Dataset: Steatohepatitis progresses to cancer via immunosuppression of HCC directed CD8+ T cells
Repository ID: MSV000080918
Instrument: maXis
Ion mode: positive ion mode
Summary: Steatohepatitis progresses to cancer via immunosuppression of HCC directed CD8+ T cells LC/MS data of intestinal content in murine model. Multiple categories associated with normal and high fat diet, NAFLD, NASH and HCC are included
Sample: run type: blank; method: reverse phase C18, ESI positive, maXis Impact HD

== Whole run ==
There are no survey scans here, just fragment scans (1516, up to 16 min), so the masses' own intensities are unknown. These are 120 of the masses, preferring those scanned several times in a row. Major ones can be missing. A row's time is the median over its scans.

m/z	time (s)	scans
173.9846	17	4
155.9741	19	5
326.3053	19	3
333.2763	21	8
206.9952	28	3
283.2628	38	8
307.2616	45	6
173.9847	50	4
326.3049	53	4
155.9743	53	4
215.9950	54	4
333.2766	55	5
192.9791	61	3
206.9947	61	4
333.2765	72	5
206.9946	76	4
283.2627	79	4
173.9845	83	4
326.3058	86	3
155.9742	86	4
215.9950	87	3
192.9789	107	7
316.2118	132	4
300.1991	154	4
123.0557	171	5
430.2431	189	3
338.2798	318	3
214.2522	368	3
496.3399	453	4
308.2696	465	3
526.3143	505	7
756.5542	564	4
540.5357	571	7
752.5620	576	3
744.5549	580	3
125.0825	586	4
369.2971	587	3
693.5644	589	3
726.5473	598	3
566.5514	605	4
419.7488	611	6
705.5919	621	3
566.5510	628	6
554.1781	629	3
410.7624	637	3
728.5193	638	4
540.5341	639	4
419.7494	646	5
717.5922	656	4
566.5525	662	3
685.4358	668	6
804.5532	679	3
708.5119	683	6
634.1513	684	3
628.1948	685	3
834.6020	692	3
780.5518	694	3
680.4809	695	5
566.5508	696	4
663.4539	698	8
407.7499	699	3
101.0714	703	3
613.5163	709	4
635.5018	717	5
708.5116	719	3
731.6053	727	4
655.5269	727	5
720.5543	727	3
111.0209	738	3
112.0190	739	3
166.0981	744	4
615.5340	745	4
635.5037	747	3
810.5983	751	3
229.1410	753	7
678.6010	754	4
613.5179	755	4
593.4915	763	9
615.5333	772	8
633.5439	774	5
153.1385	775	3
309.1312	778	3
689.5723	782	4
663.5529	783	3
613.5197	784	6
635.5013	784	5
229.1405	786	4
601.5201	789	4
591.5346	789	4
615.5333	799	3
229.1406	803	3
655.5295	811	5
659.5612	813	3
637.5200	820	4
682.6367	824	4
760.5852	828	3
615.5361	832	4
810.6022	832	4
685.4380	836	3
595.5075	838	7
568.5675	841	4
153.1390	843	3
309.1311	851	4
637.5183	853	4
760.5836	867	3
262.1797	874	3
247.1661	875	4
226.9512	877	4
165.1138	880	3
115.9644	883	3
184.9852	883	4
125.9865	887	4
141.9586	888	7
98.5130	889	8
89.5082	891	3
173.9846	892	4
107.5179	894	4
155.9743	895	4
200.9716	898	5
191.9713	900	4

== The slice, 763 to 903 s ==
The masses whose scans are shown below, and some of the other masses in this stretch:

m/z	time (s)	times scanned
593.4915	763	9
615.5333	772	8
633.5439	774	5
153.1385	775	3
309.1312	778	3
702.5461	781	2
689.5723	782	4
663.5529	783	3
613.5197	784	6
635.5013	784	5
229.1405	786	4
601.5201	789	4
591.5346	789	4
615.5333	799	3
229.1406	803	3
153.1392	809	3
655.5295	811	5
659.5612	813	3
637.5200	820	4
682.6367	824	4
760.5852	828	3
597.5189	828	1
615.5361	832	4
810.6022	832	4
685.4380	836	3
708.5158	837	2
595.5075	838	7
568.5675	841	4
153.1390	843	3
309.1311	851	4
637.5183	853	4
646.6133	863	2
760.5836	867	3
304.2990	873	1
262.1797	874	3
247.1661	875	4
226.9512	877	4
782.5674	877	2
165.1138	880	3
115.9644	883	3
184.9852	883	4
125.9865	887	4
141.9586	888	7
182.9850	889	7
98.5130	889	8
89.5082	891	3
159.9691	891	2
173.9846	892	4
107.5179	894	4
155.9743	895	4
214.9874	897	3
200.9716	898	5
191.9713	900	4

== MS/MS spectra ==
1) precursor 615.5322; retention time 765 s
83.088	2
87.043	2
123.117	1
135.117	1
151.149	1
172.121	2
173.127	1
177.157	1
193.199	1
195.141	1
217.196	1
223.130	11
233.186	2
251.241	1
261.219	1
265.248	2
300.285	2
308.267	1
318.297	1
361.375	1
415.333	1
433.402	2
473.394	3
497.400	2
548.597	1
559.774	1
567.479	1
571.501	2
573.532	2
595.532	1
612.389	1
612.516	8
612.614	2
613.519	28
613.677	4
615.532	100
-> Best ion formula, uncertain: C40H71O4+. This scan alone may not settle the call.

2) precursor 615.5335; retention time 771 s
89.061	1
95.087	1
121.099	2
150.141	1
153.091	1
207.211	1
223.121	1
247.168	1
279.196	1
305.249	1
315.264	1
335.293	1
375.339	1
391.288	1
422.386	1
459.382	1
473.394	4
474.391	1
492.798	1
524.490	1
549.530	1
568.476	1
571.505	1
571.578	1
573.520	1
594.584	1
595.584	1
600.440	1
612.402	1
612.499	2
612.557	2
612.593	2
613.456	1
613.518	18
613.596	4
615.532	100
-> Best ion formula, uncertain: C40H71O4+. This scan alone may not settle the call.

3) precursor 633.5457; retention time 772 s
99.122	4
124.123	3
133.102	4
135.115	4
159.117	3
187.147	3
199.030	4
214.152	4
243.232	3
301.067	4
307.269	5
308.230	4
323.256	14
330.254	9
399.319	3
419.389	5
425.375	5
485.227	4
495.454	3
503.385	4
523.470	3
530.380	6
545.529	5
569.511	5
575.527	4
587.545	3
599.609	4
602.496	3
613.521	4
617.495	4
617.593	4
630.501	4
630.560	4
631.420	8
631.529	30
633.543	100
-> Best ion formula, uncertain: C40H73O5+.

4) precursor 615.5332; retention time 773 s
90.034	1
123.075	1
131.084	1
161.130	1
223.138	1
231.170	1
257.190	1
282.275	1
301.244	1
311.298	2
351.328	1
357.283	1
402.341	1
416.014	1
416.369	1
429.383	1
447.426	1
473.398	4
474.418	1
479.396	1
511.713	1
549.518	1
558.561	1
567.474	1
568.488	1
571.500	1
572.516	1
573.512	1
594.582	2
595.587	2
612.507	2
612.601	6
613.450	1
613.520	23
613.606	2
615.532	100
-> Best ion formula, uncertain: C40H71O4+. This scan alone may not settle the call.

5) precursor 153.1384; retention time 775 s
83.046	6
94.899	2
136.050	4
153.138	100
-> Best ion formula, uncertain: C9H17N2+. This scan alone may not settle the call.

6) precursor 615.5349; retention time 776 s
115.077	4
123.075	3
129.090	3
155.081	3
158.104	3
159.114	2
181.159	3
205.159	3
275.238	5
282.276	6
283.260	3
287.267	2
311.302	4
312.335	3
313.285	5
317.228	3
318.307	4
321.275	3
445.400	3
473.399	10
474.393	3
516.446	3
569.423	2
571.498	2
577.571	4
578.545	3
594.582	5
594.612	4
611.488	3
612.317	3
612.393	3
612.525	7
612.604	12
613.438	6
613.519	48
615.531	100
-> Best ion formula, uncertain: C40H71O4+.

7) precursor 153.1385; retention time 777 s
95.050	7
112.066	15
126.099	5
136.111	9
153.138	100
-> Best ion formula, uncertain: C9H17N2+.

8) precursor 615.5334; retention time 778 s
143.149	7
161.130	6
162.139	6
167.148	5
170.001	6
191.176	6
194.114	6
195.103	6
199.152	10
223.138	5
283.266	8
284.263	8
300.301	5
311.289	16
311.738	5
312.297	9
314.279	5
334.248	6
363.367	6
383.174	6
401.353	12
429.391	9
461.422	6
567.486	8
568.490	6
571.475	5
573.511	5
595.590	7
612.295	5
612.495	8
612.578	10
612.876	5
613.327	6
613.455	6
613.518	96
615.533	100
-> Best ion formula, uncertain: C40H71O4+.

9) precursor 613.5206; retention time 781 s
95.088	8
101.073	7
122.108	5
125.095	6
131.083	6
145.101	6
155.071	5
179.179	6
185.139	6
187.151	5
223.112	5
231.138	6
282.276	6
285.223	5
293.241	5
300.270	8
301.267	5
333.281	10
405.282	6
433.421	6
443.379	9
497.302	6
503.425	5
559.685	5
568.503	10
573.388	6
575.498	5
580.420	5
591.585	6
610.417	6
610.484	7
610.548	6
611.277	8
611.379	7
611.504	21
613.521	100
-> Best ion formula, uncertain: C38H70NaO4+. Another ion of the same compound would help confirm this.

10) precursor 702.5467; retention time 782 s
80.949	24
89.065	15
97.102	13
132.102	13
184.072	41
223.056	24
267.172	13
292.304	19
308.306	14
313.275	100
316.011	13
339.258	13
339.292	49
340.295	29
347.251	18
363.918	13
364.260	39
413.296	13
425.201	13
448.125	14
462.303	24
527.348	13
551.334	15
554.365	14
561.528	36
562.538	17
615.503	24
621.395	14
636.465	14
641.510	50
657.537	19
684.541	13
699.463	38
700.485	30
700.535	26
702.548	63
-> Best ion formula, uncertain: C39H77NO7P+. Estimated probability 0.57. Likely class: Glycerophospholipids.
Peaks:
- 97.102: C7H13+
- 132.102: C6H14NO2+
- 184.072: C5H15NO4P+
- 313.275: C19H37O3+
- 561.528: C37H69O3+ (loss of C2H8NO4P)
- 562.538: C33H73NO3P+ (loss of C6H4O4)
- 702.548: C39H77NO7P+ (precursor)

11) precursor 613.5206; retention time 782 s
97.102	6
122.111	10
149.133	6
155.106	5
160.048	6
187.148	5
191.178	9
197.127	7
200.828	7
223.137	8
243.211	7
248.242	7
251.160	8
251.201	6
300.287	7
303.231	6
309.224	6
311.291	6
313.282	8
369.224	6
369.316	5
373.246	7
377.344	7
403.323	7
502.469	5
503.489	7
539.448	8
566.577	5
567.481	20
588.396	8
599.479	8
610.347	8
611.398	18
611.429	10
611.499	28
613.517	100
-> Best ion formula, uncertain: C40H69O4+.

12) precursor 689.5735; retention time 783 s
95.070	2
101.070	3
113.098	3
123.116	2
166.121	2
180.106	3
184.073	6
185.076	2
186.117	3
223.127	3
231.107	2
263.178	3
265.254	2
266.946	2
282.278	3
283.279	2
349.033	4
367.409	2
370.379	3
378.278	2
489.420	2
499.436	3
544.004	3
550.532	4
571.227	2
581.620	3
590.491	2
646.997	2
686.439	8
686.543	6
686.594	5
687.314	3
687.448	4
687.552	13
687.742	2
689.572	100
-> Low-mass fragments fit 113.098 C7H13O+, 101.070 C4H9N2O+.

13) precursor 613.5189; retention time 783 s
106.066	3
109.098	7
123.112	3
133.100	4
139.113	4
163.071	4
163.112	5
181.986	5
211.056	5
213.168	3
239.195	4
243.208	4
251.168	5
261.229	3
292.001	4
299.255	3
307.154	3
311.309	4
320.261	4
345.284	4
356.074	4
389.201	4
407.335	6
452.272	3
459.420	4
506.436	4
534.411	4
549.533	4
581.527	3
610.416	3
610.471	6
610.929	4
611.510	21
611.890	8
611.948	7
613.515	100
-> Best ion formula, uncertain: C38H70NaO4+. Another ion of the same compound would help confirm this.

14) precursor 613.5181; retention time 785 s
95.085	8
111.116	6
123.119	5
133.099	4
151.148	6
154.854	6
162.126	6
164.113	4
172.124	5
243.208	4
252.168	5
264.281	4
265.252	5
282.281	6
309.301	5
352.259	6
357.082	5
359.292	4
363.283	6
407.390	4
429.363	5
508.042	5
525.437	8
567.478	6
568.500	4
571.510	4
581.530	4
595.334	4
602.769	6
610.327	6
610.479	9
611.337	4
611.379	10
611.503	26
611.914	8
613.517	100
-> Best ion formula, uncertain: C38H70NaO4+. Another ion of the same compound would help confirm this.

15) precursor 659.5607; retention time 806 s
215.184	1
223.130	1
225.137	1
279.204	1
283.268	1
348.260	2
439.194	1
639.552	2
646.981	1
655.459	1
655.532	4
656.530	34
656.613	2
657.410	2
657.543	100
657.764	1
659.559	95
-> Best ion formula, uncertain: C42H75O5+. This scan alone may not settle the call.

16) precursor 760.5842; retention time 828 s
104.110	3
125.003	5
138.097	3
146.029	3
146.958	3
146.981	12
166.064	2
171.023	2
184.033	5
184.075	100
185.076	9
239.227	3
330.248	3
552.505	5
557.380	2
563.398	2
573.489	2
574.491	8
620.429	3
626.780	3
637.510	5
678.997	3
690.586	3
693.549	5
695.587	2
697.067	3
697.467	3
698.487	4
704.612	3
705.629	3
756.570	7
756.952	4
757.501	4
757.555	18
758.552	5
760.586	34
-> Lipid PC 34:1 (C42H82NO8P, [M+H]+); chains and positions are not fixed. Estimated probability 0.96.
Peaks:
- 574.491: C33H69NO4P+ (loss of C9H14O4)
- 693.549: C38H78O8P+ (loss of C4H5N)
- 760.586: C42H83NO8P+ (precursor)

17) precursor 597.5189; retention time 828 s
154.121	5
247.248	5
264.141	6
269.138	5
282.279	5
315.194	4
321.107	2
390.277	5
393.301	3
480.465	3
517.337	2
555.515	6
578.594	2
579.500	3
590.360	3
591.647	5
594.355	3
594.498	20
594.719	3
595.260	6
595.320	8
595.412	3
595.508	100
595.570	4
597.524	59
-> Candidate ion formulas, none certain: C35H69N2O5+, score 0.18.

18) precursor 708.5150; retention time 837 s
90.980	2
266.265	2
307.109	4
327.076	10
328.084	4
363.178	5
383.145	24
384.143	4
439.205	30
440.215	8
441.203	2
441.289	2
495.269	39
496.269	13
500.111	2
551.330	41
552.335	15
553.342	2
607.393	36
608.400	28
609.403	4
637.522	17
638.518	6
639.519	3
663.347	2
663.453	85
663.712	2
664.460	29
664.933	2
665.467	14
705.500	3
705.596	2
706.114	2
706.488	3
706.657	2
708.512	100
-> Mass differences fit C2H7N to 663.453. Candidate ion formulas, none certain: C37H75NO9P+, score 0.19.

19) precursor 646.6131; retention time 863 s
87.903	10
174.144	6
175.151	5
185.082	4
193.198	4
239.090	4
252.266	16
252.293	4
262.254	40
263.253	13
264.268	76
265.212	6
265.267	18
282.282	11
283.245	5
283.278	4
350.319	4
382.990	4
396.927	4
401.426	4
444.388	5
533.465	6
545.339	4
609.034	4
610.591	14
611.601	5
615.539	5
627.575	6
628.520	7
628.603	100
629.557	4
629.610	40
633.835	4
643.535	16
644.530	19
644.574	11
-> Level 3: Cer 42:3;O2 | C42H79NO3 | [M+H]+. Only the total of carbons and double bonds is known.
Peaks:
- 252.266: C17H34N+
- 262.254: C18H32N+
- 264.268: C18H34N+
- 282.282: C18H36NO+
- 283.245: C21H31+
- 610.591: C42H76NO+ (loss of 2 H2O)
- 628.603: C42H78NO2+ (loss of H2O)

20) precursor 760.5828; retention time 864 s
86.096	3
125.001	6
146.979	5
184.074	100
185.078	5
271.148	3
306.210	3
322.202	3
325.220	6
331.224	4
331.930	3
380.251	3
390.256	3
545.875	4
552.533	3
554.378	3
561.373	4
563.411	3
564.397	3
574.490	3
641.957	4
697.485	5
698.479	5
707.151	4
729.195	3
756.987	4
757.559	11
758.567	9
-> Lipid PC 34:1 (C42H82NO8P, [M+H]+); chains and positions are not fixed. Estimated probability 0.99.
Peaks:
- 125.001: C2H6O4P+
- 331.224: C21H31O3+

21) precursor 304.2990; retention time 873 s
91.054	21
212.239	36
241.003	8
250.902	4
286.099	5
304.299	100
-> Composition C21H38N+; not identified further. Estimated probability 1.00. Likely class: Benzene and substituted derivatives.
Peaks:
- 91.054: C7H7+
- 212.239: C14H30N+ (loss of C7H8)
- 304.299: C21H38N+ (precursor)

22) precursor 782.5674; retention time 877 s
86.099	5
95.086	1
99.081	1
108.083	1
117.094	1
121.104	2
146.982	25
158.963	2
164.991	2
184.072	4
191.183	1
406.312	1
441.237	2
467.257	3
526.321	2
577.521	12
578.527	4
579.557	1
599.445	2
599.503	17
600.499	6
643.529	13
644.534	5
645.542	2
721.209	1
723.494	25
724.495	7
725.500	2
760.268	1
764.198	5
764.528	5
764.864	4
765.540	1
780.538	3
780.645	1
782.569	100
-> Ion C42H82NNaO8P+, likely [M+Na]+ of C42H82NO8P; structure open. Estimated probability 0.91. Likely class: Glycerophospholipids.
Peaks:
- 95.086: C7H11+
- 99.081: C6H11O+
- 146.982: C2H5NaO4P+
- 441.237: C21H39NaO6P+
- 526.321: C26H50NNaO6P+
- 600.499: C36H67NNaO4+ (loss of C6H15O4P)
- 723.494: C39H73NaO8P+ (loss of C3H9N)
- 782.569: C42H82NNaO8P+ (precursor)

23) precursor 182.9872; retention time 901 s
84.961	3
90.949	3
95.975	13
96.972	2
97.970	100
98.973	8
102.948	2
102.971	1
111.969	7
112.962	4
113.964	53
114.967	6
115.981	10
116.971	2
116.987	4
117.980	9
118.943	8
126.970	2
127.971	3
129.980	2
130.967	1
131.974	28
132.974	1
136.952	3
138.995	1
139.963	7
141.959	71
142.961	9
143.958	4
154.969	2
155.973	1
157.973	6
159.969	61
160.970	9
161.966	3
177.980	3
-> Likely inorganic or metal-containing ion. Estimated probability 0.80.

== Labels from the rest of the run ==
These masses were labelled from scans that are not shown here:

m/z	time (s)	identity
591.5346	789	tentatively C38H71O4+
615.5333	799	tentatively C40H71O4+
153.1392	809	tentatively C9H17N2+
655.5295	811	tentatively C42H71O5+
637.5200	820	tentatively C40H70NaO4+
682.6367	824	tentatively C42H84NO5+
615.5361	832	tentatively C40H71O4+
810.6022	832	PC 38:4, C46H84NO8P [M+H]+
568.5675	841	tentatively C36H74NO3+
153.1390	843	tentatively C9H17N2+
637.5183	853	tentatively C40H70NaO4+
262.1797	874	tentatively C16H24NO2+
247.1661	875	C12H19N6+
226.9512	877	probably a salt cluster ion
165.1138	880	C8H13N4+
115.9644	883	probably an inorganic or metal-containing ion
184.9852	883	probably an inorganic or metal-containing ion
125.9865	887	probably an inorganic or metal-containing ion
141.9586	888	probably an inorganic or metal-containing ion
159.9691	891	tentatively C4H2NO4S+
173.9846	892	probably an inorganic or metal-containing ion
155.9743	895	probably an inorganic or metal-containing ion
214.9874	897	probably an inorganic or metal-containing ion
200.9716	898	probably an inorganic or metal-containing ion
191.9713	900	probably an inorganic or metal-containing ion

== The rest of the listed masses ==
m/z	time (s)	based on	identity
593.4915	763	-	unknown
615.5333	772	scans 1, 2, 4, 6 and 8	tentatively C40H71O4+
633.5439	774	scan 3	tentatively C40H73O5+
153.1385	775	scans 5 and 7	tentatively C9H17N2+
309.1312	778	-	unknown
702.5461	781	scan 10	tentatively C39H77NO7P+
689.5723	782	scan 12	unknown
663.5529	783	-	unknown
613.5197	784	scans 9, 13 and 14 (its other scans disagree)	tentatively C38H70NaO4+
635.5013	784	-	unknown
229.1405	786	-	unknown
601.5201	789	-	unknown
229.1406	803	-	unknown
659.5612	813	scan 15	tentatively C42H75O5+
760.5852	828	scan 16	PC 34:1, C42H82NO8P [M+H]+
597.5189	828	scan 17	unknown
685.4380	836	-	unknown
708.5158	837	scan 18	unknown
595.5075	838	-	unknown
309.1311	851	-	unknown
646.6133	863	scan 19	Cer 42:3;O2, C42H79NO3 [M+H]+
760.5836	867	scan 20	PC 34:1, C42H82NO8P [M+H]+
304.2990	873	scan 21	C21H38N+
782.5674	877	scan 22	probably C42H82NO8P [M+Na]+
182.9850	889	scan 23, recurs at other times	probably an inorganic or metal-containing ion (perhaps background, or a peak's tail)
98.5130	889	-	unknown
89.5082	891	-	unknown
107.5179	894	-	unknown